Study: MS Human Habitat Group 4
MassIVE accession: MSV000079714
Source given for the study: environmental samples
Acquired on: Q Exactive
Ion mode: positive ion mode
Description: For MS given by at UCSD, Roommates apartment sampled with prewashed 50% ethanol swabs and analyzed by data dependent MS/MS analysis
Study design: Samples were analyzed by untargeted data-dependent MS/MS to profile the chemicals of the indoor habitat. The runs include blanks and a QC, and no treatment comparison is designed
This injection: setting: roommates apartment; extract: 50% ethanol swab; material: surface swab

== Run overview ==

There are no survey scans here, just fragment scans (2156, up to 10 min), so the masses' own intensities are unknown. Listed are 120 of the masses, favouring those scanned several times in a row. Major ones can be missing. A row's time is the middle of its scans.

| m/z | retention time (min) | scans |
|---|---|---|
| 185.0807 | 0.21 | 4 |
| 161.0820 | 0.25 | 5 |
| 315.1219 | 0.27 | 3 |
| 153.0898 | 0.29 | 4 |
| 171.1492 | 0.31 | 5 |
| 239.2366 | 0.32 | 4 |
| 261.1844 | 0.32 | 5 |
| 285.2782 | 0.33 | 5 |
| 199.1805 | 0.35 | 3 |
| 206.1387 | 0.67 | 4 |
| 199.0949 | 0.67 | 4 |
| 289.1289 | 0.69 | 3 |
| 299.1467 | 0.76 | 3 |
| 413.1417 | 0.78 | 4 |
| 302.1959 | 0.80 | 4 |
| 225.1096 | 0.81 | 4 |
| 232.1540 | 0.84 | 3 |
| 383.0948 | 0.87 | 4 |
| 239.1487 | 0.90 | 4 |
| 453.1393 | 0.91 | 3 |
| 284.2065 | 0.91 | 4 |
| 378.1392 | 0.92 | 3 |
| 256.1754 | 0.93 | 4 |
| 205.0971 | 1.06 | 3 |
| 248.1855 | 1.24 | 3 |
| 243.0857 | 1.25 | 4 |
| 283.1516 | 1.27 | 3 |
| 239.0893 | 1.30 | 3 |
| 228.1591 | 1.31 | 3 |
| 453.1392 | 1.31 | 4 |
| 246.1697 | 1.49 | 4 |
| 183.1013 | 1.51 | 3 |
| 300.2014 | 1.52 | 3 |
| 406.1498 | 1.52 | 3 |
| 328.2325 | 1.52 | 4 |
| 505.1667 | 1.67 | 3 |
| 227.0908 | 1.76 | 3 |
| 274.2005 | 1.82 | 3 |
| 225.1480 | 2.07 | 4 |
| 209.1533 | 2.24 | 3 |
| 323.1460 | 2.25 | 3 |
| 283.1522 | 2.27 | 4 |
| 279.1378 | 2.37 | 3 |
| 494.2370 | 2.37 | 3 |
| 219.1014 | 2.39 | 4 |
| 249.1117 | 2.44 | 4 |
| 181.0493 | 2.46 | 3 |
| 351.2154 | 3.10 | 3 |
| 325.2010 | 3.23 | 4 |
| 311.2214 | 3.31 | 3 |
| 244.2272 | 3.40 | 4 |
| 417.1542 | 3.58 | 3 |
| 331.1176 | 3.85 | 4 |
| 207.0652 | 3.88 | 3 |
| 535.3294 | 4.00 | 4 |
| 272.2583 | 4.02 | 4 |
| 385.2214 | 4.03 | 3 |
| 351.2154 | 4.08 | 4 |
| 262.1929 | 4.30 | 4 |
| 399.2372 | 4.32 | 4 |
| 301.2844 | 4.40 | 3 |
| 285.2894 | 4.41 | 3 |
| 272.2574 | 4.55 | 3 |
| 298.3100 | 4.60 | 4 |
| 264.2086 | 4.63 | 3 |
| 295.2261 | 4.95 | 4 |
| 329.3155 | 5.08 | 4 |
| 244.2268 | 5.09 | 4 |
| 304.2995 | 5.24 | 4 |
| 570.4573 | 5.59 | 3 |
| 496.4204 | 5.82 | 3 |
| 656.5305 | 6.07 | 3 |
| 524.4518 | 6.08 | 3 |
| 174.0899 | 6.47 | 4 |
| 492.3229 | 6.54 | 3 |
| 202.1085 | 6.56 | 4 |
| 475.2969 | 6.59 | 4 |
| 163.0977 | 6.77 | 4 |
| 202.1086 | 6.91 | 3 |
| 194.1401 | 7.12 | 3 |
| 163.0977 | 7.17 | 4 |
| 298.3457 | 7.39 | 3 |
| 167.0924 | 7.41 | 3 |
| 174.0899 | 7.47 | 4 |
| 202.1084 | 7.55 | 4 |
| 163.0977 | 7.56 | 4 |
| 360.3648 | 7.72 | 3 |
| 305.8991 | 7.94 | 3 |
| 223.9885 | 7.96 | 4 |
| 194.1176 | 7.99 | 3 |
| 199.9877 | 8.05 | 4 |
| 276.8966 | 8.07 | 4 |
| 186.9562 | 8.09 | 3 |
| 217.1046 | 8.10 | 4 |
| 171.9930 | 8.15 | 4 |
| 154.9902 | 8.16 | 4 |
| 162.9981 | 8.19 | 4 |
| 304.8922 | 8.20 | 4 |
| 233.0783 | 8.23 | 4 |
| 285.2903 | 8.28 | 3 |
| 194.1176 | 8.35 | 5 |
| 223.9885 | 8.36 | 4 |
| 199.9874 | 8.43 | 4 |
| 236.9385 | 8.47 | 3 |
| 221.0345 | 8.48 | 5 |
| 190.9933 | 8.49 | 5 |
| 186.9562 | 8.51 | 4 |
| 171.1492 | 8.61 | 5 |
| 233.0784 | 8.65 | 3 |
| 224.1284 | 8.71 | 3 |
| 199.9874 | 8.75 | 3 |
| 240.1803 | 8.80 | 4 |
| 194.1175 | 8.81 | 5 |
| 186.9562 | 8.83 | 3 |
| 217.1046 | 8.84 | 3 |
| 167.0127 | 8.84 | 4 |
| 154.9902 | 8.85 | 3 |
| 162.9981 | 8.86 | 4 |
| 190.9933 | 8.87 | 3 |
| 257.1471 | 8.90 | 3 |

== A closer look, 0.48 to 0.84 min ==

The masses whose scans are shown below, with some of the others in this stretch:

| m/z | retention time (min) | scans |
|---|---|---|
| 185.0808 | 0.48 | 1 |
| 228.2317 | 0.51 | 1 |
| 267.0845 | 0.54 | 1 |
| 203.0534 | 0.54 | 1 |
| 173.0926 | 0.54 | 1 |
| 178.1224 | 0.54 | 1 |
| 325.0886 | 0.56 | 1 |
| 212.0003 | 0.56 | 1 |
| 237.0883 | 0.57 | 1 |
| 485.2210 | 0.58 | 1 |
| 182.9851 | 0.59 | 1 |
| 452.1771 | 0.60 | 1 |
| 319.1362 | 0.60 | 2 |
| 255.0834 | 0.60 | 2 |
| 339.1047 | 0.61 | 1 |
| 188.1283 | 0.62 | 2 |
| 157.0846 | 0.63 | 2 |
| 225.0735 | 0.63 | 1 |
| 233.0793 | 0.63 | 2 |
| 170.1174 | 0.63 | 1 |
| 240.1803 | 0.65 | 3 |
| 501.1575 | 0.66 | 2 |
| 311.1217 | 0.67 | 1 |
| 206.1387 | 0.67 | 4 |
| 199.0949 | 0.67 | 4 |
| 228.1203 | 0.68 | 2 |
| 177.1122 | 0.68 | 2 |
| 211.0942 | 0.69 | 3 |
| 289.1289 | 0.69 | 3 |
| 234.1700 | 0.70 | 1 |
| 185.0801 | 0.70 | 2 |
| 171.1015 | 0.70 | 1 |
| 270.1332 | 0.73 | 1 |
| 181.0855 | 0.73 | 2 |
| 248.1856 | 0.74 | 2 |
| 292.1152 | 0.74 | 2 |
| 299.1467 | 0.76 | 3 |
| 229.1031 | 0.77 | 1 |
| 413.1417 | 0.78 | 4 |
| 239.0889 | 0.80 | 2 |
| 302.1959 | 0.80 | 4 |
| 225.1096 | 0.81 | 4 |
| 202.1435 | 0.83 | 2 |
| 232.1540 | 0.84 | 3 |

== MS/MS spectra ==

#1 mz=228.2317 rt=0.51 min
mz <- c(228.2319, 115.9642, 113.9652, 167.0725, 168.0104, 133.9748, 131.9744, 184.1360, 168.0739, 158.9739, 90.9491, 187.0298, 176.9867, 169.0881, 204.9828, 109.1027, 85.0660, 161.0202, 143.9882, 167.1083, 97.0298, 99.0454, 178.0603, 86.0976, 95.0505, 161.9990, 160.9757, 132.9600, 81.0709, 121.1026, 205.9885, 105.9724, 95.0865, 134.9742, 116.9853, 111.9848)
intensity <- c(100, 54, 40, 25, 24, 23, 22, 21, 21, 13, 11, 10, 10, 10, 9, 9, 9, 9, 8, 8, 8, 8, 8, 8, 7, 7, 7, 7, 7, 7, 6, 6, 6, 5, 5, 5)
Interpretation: Reads as inorganic or metal-containing ion. A better scan would help confirm this. (p = 0.78)

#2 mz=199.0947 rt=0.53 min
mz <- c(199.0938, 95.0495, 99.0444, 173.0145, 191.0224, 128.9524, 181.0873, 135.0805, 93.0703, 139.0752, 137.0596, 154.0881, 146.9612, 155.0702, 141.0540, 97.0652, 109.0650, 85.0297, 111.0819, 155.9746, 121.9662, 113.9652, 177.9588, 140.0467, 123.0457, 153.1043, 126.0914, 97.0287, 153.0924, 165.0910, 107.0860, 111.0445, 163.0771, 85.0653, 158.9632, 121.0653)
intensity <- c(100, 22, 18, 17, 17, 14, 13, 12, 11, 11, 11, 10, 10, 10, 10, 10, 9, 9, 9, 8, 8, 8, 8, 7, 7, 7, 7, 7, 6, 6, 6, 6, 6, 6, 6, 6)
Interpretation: Low-mass fragments fit 155.0702 C8H11O3+, 135.0805 C9H11O+, 126.0914 C7H12NO+, 85.0653 C5H9O+. No confident formula. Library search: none.

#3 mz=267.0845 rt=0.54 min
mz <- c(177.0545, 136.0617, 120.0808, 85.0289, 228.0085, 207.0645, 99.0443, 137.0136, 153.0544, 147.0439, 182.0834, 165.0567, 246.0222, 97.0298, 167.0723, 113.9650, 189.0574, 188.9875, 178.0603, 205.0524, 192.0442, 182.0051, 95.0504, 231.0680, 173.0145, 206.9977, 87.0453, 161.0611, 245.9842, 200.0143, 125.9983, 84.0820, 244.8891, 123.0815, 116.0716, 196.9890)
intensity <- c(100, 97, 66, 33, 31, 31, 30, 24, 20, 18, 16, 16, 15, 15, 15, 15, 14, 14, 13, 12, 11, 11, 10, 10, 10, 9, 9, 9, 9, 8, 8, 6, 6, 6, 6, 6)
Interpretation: Precursor loses C2H4O2 to 207.0645. Low-mass fragments fit 153.0544 C8H9O3+, 136.0617 C5H6N5+, 120.0808 C8H10N+, 99.0443 C5H7O2+, 85.0289 C4H5O2+. No confident formula. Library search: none.

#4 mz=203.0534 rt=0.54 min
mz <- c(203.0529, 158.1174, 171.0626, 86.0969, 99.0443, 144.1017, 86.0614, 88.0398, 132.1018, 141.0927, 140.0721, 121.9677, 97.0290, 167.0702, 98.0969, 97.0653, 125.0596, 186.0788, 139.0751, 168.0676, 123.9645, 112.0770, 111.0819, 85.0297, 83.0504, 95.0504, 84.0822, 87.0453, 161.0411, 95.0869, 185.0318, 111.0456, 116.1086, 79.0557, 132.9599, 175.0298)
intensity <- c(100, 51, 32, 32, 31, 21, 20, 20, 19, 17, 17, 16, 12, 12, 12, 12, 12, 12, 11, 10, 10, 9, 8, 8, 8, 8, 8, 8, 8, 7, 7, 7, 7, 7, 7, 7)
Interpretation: Tentative composition C7H8N4NaO2+. Another ion of the same compound would help confirm this.

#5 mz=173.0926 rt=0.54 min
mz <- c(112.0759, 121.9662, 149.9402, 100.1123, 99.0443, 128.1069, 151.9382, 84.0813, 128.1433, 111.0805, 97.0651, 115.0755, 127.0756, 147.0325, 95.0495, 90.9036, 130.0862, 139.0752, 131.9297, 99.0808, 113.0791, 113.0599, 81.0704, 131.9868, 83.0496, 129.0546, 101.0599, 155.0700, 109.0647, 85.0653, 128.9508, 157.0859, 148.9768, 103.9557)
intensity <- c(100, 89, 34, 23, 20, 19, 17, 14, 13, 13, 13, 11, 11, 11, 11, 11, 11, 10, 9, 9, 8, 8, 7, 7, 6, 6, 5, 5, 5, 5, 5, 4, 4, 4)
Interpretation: Likely formula C7H12N2O3 ([M+H]+, ion C7H13N2O3+).

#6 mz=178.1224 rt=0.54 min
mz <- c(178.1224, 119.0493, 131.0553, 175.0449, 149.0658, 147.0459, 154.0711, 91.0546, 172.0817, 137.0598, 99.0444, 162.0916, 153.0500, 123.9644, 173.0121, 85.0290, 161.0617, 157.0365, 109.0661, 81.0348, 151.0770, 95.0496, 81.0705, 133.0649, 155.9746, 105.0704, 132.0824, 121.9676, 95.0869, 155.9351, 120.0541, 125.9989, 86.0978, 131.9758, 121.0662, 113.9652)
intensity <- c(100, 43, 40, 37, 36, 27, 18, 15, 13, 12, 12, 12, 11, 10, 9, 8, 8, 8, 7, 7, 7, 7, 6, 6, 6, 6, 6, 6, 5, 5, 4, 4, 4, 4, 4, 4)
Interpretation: The ion is C11H16NO+. A better scan would help confirm this. Some main peaks are unassigned, so the spectrum may be mixed.

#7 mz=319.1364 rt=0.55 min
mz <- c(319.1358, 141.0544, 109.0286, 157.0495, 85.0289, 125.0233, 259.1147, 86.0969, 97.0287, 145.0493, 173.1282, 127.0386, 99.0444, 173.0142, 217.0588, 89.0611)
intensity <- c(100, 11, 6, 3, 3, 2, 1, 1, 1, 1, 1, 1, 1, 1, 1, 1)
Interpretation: Precursor loses C2H4O2 to 259.1147. Low-mass fragments fit 173.1282 C8H17N2O2+, 141.0544 C7H9O3+, 127.0386 C6H7O3+, 125.0233 C6H5O3+, 109.0286 C6H5O2+, 99.0444 C5H7O2+, 97.0287 C5H5O2+, 86.0969 C5H12N+, 85.0289 C4H5O2+. No confident formula. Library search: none.

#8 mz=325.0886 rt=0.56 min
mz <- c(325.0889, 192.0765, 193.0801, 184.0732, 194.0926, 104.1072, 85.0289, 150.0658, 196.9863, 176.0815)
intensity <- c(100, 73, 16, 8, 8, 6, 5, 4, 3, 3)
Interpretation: Tentative composition C13H18NaO8+. (p = 0.85).
Peaks: 325.0889 C13H18NaO8+ (precursor); 85.0289 C4H5O2+

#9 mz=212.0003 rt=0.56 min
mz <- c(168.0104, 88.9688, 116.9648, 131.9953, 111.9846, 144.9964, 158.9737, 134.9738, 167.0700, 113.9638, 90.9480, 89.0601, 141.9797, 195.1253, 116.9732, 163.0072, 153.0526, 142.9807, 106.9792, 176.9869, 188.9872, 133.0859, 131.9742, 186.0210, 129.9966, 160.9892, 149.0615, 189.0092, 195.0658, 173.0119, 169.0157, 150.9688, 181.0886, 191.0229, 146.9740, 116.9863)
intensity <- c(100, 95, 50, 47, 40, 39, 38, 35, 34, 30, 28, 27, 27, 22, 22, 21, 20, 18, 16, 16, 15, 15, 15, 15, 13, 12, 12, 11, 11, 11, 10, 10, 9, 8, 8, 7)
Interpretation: Likely iron adduct ion: FeC7H10NO3+. (p = 0.93)

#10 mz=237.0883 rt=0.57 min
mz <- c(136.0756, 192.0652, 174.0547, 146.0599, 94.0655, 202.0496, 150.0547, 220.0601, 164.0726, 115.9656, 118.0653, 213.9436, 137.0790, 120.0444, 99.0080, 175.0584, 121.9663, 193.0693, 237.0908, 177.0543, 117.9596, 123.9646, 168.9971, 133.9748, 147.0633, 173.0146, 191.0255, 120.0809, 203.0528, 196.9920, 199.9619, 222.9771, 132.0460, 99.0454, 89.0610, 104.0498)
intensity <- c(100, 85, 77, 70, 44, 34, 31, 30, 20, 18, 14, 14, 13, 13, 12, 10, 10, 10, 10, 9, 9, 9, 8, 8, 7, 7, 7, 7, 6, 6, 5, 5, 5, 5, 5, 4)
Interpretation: Likely calcium adduct ion: CaC7H19NO5+. (p = 0.56)

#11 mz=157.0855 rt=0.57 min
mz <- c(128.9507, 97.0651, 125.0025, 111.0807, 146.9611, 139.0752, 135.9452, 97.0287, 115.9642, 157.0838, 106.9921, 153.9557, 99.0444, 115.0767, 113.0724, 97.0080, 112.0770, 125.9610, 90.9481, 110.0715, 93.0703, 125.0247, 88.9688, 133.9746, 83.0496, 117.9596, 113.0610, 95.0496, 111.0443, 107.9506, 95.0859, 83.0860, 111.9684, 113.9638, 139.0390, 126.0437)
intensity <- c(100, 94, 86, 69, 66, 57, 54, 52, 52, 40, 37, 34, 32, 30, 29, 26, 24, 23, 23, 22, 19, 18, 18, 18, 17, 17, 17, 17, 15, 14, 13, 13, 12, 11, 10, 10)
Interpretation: Likely formula C8H12O3 ([M+H]+, ion C8H13O3+). Some main peaks are unassigned, so the spectrum may be mixed.

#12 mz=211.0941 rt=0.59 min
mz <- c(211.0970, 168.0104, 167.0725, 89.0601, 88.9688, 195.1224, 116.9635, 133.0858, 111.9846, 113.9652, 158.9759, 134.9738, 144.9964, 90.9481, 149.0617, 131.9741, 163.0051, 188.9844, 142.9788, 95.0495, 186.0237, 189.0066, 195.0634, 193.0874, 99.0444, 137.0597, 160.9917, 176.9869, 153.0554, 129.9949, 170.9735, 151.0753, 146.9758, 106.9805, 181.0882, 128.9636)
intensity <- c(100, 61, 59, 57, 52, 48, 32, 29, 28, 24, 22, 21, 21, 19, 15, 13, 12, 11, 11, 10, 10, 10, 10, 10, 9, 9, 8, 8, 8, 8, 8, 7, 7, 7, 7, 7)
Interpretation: Low-mass fragments fit 133.0858 C6H13O3+, 99.0444 C5H7O2+, 89.0601 C4H9O2+. No confident formula. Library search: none.

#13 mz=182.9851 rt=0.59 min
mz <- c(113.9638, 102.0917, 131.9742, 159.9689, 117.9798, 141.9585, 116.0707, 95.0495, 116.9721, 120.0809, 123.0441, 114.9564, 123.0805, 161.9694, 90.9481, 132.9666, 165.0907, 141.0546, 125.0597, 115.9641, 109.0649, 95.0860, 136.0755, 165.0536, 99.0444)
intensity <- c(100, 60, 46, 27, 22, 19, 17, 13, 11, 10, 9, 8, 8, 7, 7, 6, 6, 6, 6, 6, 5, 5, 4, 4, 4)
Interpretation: Likely iron adduct ion: FeC5H7N2O2+. (p = 0.70)

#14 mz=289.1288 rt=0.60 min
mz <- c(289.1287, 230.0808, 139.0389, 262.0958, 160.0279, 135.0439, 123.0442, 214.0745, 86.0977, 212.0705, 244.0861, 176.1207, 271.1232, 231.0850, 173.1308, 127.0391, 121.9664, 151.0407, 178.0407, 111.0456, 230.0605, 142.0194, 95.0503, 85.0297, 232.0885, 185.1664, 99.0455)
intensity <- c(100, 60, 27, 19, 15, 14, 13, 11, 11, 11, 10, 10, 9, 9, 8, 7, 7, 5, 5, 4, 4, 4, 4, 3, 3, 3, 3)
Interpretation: Likely formula C14H16N4O3 ([M+H]+, ion C14H17N4O3+). A better scan would help confirm this. (p = 0.71).
Peaks: 289.1287 C14H17N4O3+ (precursor); 230.0808 C13H12NO3+ loss of CH5N3; 212.0705 C13H10NO2+ loss of CH7N3O; 139.0389 C7H7O3+; 135.0439 C8H7O2+; 127.0391 C6H7O3+; 123.0442 C7H7O2+

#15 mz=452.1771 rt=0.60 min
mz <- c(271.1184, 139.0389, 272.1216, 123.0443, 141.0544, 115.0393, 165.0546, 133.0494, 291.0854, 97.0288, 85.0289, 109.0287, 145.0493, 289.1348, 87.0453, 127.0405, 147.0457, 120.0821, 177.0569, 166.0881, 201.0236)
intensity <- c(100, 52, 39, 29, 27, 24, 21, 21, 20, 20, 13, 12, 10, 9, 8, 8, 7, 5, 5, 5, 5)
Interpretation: Tentatively COc1cc(OC2OC(COC3OCC(O)(CO)C3O)C(O)C(O)C2O)ccc1O or a related isomer (C18H26O12, [M+NH4]+). (p = 0.51).
Peaks: 291.0854 C15H15O6+; 271.1184 C13H19O6+; 165.0546 C9H9O3+; 145.0493 C6H9O4+; 141.0544 C7H9O3+; 139.0389 C7H7O3+; 133.0494 C5H9O4+; 123.0443 C7H7O2+; 115.0393 C5H7O3+; 109.0287 C6H5O2+; 97.0288 C5H5O2+; 85.0289 C4H5O2+

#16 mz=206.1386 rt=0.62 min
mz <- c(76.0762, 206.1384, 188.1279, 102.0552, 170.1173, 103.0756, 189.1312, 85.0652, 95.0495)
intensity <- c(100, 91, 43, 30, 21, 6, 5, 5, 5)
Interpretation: [M+H]+ of Dexpanthenol (C9H19NO4); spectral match. CC(C)(CO)C(O)C(=O)NCCCO.
Peaks: 206.1384 C9H20NO4+ (precursor); 188.1279 C9H18NO3+ loss of H2O; 170.1173 C9H16NO2+ loss of 2 H2O; 103.0756 C5H11O2+ (*C(O)C(C)(C)CO); 102.0552 C4H8NO2+ (*C(=O)NCCCO); 95.0495 C6H7O+; 85.0652 C5H9O+; 76.0762 C3H10NO+

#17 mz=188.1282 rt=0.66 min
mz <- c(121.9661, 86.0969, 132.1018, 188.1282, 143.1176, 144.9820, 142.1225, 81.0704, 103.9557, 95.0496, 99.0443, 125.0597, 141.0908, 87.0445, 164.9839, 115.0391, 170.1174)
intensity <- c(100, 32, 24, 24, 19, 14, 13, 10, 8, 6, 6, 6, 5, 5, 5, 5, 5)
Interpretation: The ion is C9H18NO3+. A better scan would help confirm this. Some main peaks are unassigned, so the spectrum may be mixed.

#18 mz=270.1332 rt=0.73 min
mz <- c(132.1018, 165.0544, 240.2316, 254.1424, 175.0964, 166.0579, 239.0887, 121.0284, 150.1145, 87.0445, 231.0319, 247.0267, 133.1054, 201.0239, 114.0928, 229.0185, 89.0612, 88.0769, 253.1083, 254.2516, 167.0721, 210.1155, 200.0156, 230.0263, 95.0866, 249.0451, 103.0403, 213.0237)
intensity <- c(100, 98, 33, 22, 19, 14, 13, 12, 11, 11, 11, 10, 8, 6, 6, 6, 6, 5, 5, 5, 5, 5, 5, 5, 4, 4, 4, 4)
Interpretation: Tentative composition C13H20NO5+. Another ion of the same compound would help confirm this. (p = 0.56).
Peaks: 175.0964 C8H15O4+ loss of C5H5NO; 165.0544 C9H9O3+; 132.1018 C6H14NO2+; 121.0284 C7H5O2+; 87.0445 C4H7O2+

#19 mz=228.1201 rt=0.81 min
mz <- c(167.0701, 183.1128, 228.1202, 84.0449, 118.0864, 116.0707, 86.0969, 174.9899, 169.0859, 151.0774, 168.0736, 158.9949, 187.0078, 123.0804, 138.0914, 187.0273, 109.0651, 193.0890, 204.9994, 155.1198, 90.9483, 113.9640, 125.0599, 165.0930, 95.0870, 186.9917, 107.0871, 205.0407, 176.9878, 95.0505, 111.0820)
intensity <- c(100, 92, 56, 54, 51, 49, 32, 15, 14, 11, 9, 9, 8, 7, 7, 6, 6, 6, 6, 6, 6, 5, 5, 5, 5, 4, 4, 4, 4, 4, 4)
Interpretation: Appears at about the same time as scan 16, and the two masses fit one molecule, C9H19NO4, as [M+H]+ there and [M+Na]+ here. That would make the ion C9H19NNaO4+.

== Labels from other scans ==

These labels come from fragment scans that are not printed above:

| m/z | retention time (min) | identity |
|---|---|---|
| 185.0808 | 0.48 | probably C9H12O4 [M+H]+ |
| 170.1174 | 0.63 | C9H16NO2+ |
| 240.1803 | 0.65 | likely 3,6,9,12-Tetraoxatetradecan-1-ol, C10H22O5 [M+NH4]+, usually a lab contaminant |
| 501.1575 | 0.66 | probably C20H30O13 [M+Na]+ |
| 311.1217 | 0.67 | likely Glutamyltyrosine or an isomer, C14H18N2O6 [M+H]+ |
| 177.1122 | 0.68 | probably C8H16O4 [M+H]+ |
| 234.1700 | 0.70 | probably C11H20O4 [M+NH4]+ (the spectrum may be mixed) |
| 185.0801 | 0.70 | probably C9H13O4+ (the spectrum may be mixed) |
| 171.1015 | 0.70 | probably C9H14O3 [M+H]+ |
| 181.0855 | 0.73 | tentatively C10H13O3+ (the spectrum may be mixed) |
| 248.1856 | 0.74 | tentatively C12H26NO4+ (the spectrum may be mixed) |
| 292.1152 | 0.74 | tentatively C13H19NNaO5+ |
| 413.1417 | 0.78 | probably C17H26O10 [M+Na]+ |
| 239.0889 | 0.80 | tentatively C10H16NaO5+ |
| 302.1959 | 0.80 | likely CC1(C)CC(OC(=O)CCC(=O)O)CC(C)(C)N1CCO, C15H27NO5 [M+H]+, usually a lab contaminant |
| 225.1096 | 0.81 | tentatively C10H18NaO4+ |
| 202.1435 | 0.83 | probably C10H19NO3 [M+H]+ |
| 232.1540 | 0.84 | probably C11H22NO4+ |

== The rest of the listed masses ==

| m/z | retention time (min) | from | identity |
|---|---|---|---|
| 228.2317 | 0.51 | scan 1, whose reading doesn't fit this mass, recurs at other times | unlabelled (perhaps background, or a peak's tail) |
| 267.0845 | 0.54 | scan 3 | unlabelled |
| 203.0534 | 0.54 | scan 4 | tentatively C7H8N4NaO2+ |
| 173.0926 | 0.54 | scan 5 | probably C7H12N2O3 [M+H]+ |
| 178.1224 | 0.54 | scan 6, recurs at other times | probably C11H16NO+ (the spectrum may be mixed) (perhaps background, or a peak's tail) |
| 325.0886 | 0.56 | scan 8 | tentatively C13H18NaO8+ |
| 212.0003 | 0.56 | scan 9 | probably an iron adduct ion |
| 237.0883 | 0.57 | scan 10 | probably a calcium adduct ion |
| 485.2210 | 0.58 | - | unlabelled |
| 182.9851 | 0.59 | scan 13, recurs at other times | probably an iron adduct ion (perhaps background, or a peak's tail) |
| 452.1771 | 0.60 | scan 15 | tentatively COc1cc(OC2OC(COC3OCC(O)(CO)C3O)C(O)C(O)C2O)ccc1O or an isomer, C18H26O12 [M+NH4]+ |
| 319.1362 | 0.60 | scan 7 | unlabelled |
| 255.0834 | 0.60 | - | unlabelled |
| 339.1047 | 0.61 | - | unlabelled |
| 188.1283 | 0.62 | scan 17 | probably C9H18NO3+ (the spectrum may be mixed) |
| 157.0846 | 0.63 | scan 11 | probably C8H12O3 [M+H]+ (the spectrum may be mixed) |
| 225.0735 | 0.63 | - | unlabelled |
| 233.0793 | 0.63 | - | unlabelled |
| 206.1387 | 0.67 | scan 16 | putatively Dexpanthenol, C9H19NO4 [M+H]+ |
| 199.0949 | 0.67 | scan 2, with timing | probably [M+Na]+ of the molecule that gives 177.1122 (C8H16O4) |
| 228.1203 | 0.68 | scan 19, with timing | probably [M+Na]+ of the molecule that gives 206.1387 (putatively Dexpanthenol) |
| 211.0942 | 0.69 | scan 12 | unlabelled |
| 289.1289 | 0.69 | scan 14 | probably C14H16N4O3 [M+H]+ |
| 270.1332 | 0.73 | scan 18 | tentatively C13H20NO5+ |
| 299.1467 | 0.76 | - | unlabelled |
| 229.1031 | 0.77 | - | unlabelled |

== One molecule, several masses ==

- At 0.67 min, 2 masses probably come from one molecule, putatively Dexpanthenol (C9H19NO4): 206.1387 [M+H]+ and 228.1203 [M+Na]+.
- At 0.68 min, 2 masses probably come from one molecule, C8H16O4: 177.1122 [M+H]+ and 199.0949 [M+Na]+.